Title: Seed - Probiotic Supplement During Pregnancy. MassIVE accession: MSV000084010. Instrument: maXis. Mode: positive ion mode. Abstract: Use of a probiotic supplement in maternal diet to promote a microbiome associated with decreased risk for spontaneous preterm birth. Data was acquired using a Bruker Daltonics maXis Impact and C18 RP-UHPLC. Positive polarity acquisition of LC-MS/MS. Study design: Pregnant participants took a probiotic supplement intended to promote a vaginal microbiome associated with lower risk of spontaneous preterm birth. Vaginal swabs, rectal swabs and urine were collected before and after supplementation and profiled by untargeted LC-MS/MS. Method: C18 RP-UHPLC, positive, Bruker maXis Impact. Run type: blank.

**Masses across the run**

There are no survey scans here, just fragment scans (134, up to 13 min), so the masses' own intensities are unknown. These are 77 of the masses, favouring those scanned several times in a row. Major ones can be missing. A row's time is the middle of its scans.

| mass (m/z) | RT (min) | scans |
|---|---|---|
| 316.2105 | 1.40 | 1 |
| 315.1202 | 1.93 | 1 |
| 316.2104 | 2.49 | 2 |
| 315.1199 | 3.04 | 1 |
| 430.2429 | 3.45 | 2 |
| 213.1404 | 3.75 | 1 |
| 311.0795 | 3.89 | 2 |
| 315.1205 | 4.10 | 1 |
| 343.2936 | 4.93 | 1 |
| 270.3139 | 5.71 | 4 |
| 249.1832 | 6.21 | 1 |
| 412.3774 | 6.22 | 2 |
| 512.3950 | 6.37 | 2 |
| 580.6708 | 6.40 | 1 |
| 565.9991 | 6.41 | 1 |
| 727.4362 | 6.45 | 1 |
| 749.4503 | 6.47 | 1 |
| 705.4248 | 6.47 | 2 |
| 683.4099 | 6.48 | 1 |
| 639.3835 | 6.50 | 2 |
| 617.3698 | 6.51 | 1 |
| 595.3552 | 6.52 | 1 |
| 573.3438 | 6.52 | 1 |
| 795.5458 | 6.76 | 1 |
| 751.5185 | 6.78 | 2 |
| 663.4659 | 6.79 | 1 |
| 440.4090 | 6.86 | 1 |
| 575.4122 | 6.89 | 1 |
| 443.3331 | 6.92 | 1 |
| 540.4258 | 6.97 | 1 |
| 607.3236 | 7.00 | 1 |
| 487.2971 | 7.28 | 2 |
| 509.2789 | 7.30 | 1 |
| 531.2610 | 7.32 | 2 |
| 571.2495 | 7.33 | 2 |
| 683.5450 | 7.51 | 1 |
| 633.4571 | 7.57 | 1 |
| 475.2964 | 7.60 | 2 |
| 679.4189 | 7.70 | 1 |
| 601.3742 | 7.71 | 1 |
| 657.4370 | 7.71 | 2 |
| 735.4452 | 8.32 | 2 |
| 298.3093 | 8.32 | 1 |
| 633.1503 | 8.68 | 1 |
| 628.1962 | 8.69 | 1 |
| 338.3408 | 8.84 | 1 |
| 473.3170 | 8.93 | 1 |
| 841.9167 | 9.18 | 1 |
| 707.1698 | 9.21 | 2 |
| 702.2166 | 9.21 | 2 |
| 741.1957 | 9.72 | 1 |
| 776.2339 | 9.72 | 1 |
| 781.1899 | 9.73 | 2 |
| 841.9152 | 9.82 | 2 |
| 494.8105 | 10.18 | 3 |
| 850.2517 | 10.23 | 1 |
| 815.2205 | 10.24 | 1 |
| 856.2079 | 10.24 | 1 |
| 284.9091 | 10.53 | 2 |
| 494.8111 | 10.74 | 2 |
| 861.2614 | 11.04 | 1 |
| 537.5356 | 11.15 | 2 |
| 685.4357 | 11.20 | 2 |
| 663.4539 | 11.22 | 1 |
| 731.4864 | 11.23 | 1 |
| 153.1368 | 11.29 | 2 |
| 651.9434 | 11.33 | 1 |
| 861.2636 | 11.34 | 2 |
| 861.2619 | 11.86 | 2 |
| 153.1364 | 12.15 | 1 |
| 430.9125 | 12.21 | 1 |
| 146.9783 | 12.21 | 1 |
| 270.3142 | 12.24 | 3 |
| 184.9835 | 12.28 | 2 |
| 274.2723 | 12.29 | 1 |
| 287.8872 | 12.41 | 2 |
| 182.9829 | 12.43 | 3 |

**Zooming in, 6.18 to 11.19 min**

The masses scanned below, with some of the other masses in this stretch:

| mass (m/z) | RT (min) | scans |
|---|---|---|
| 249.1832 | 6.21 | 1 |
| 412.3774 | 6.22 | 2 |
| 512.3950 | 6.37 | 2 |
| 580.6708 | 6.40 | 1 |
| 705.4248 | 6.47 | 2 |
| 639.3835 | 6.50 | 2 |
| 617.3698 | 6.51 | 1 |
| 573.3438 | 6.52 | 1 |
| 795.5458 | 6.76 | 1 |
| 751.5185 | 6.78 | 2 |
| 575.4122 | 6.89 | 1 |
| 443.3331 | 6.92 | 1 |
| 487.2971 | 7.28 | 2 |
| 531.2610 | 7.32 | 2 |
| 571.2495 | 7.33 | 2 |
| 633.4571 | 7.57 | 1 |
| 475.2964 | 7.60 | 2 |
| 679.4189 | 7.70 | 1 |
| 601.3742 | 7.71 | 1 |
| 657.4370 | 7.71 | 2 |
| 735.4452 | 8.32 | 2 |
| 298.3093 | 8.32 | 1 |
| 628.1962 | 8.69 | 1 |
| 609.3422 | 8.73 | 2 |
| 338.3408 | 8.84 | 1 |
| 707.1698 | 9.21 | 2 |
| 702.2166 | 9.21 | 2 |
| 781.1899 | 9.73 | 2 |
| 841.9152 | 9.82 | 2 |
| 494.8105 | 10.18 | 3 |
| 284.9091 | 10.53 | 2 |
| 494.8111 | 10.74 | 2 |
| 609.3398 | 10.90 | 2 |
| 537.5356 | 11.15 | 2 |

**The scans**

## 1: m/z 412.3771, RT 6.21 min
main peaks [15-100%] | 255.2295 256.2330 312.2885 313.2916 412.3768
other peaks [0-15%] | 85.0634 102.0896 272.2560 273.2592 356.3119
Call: Ranked ion formulas (unconfirmed): C25H50NO3+ 0.78. Top candidate: [M+H]+ of C25H49NO3. If C25H50NO3+: assigned product ions: 312.2885 C19H38NO2+, 272.2560 C16H34NO2+, 255.2295 C16H31O2+, 102.0896 C5H12NO+, 85.0634 C5H9O+.

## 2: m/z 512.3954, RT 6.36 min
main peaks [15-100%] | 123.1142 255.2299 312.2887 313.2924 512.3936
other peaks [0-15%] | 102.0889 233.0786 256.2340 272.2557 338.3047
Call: Likely formula C29H53NO6 ([M+H]+, ion C29H54NO6+). (p = 0.75).
Candidates for C29H53NO6 [M+H]+, with the chance of each:
0.17 CCCCCCCCCCCCCC(=O)OCCN1C(C)(C)CC(OC(=O)CCC(=O)O)CC1(C)C (in silico)
0.83 not listed
Peaks:
255.2299 C16H31O2+
312.2887 C19H38NO2+
338.3047 C21H40NO2+
512.3936 precursor

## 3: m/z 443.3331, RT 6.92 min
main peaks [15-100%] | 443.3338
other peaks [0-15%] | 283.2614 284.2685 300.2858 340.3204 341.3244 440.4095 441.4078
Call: Composition C23H48NaO6+; not identified further. This ion alone may not settle the call.

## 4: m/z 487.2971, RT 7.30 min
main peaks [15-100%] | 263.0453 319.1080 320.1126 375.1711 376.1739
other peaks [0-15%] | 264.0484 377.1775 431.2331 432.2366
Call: Tentatively CC(C)(C)c1cc2c(c(C(C)(C)C)c1)OP(=O)(O)Oc1c(cc(C(C)(C)C)cc1C(C)(C)C)C2 (C29H43O4P, [M+H]+). (p = 0.53). Likely class: Organic phosphoric acids and derivatives.
Candidates for C29H43O4P [M+H]+, with the chance of each:
0.53 CC(C)(C)c1cc2c(c(C(C)(C)C)c1)OP(=O)(O)Oc1c(cc(C(C)(C)C)cc1C(C)(C)C)C2
0.04 CC(C)(C)c1ccc2c(C(C)(C)C)c1Cc1c(C(C)(C)C)ccc(c1C(C)(C)C)OP(=O)(O)O2
0.04 COP1(=O)Oc2c(cc(C(C)(C)C)cc2C(C)(C)C)-c2cc(C(C)(C)C)cc(C(C)(C)C)c2O1
0.04 CC(C)(C)c1cc2c(c(C(C)(C)C)c1)Cc1c(cc(C(C)(C)C)cc1C(C)(C)C)OP(=O)(O)O2
0.35 not listed
Peaks:
263.0453 C13H12O4P+
319.1080 C17H20O4P+
375.1711 C21H28O4P+
431.2331 C25H36O4P+ (loss of C4H8)

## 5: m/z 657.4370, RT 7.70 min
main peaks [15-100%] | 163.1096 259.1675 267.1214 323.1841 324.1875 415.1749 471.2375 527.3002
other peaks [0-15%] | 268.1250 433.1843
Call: Tentatively CC(C)(C)c1cc(CCC(=O)OCC(CO)(CO)COC(=O)CCc2cc(C(C)(C)C)c(O)c(C(C)(C)C)c2)cc(C(C)(C)C)c1O (C39H60O8, [M+H]+). (p = 0.65). Likely class: Benzene and substituted derivatives.
Candidates for C39H60O8 [M+H]+, with the chance of each:
0.65 CC(C)(C)c1cc(CCC(=O)OCC(CO)(CO)COC(=O)CCc2cc(C(C)(C)C)c(O)c(C(C)(C)C)c2)cc(C(C)(C)C)c1O
0.07 CC(C)(C)c1cc(CCC(=O)OCC(C)(COC(=O)CCc2cc(C(C)(C)C)c(O)c(C(C)(C)C)c2)C(O)O)cc(C(C)(C)C)c1O
0.28 not listed
Peaks:
259.1675 C17H23O2+
267.1214 C14H19O5+
323.1841 C18H27O5+
415.1749 C23H27O7+
433.1843 C23H29O8+
471.2375 C27H35O7+
527.3002 C31H43O7+

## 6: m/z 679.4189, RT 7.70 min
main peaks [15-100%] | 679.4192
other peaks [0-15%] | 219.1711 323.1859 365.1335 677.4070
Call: Comes out with scan 5, and the two masses fit one molecule, C39H60O8, as [M+H]+ there and [M+Na]+ here. So this ion is probably C39H60NaO8+.

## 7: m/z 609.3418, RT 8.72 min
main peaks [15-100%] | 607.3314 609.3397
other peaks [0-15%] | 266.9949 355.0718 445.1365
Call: Likely siloxane background ion. A better scan would help confirm this. (p = 0.93)

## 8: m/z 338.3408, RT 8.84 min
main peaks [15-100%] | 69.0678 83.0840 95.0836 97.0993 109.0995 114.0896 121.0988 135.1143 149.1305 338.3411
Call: Ion formula probably C22H44NO+. A better scan would help confirm this. Some main peaks are unassigned, so the spectrum may be mixed.

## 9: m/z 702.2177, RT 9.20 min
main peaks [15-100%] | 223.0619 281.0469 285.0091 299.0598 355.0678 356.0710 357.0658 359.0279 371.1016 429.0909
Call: Likely siloxane background ion. (p = 0.95)

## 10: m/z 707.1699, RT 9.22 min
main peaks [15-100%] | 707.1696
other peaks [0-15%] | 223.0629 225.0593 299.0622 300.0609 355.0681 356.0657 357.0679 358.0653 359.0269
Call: Likely siloxane background ion. A better scan would help confirm this. (p = 0.92)

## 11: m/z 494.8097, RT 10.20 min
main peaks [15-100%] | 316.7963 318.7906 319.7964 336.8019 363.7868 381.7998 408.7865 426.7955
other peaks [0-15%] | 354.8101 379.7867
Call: Likely inorganic or metal-containing ion. (p = 0.80)

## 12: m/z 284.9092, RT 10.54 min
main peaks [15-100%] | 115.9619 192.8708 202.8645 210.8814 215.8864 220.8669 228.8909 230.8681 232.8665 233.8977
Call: Likely inorganic or metal-containing ion. (p = 0.80)

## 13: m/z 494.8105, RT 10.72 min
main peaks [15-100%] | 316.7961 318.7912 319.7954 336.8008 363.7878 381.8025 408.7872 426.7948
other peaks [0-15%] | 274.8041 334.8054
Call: Likely inorganic or metal-containing ion. (p = 0.80)

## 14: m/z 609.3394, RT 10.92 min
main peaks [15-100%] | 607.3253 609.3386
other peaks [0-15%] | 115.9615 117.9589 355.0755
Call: Likely siloxane background ion. A better scan would help confirm this. (p = 0.87)

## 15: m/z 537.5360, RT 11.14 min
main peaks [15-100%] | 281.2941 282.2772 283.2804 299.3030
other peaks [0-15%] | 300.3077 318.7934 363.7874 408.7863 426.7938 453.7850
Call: Tentatively N-[2-(hexadecanoylamino)ethyl]hexadecanamide, CCCCCCCCCCCCCCCC(=O)NCCNC(=O)CCCCCCCCCCCCCCC or a related isomer (C34H68N2O2, [M+H]+). A better scan would help confirm this. (p = 0.55).
Peaks:
281.2941 C18H37N2+
282.2772 C18H36NO+
299.3030 C18H39N2O+

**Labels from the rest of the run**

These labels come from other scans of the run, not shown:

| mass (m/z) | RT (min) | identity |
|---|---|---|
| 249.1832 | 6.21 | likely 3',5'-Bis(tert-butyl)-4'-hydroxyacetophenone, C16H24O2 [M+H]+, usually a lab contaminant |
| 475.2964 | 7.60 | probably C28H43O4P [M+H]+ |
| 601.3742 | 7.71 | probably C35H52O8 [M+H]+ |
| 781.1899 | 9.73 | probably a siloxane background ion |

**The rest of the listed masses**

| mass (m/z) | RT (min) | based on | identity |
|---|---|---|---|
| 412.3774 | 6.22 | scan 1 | not assigned |
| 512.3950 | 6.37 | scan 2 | probably C29H53NO6 [M+H]+ |
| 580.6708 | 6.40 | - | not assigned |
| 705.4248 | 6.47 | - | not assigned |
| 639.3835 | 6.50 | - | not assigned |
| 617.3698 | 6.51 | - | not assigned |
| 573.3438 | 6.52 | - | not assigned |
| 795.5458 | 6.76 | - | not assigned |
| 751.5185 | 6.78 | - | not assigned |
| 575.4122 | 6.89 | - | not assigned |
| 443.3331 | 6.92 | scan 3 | probably C23H48NaO6+ |
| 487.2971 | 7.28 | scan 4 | tentatively CC(C)(C)c1cc2c(c(C(C)(C)C)c1)OP(=O)(O)Oc1c(cc(C(C)(C)C)cc1C(C)(C)C)C2, C29H43O4P [M+H]+, usually a lab contaminant |
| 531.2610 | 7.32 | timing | probably [M+2Na-H]+ of the molecule that gives 487.2971 (C29H43O4P), usually a lab contaminant |
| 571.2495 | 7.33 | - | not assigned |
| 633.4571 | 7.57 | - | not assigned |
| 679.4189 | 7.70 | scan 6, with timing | probably [M+Na]+ of the molecule that gives 657.4370 (C39H60O8), usually a lab contaminant |
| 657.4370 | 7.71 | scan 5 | tentatively CC(C)(C)c1cc(CCC(=O)OCC(CO)(CO)COC(=O)CCc2cc(C(C)(C)C)c(O)c(C(C)(C)C)c2)cc(C(C)(C)C)c1O, C39H60O8 [M+H]+, usually a lab contaminant |
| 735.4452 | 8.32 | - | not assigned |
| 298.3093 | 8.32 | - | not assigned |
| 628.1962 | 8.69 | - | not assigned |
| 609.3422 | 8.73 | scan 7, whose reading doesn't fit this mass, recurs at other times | not assigned (perhaps background, or a peak's tail) |
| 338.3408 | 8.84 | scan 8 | tentatively C22H44NO+ (the spectrum may be mixed) |
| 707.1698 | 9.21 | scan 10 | probably a siloxane background ion |
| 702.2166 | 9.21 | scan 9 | probably a siloxane background ion |
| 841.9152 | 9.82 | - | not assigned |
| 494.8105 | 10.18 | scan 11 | probably an inorganic or metal-containing ion |
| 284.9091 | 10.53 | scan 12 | probably an inorganic or metal-containing ion |
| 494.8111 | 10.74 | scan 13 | probably an inorganic or metal-containing ion |
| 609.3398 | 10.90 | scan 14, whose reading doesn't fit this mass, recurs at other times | not assigned (perhaps background, or a peak's tail) |
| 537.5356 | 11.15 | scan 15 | tentatively N-[2-(hexadecanoylamino)ethyl]hexadecanamide or an isomer, C34H68N2O2 [M+H]+, usually a lab contaminant |

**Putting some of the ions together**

- At 7.28 min, 2 masses probably come from one molecule, tentatively CC(C)(C)c1cc2c(c(C(C)(C)C)c1)OP(=O)(O)Oc1c(cc(C(C)(C)C)cc1C(C)(C)C)C2 (C29H43O4P), usually a lab contaminant: 487.2971 [M+H]+ and 531.2610 [M+2Na-H]+.
- At 7.71 min, 2 masses probably come from one molecule, tentatively CC(C)(C)c1cc(CCC(=O)OCC(CO)(CO)COC(=O)CCc2cc(C(C)(C)C)c(O)c(C(C)(C)C)c2)cc(C(C)(C)C)c1O (C39H60O8), usually a lab contaminant: 657.4370 [M+H]+ and 679.4189 [M+Na]+.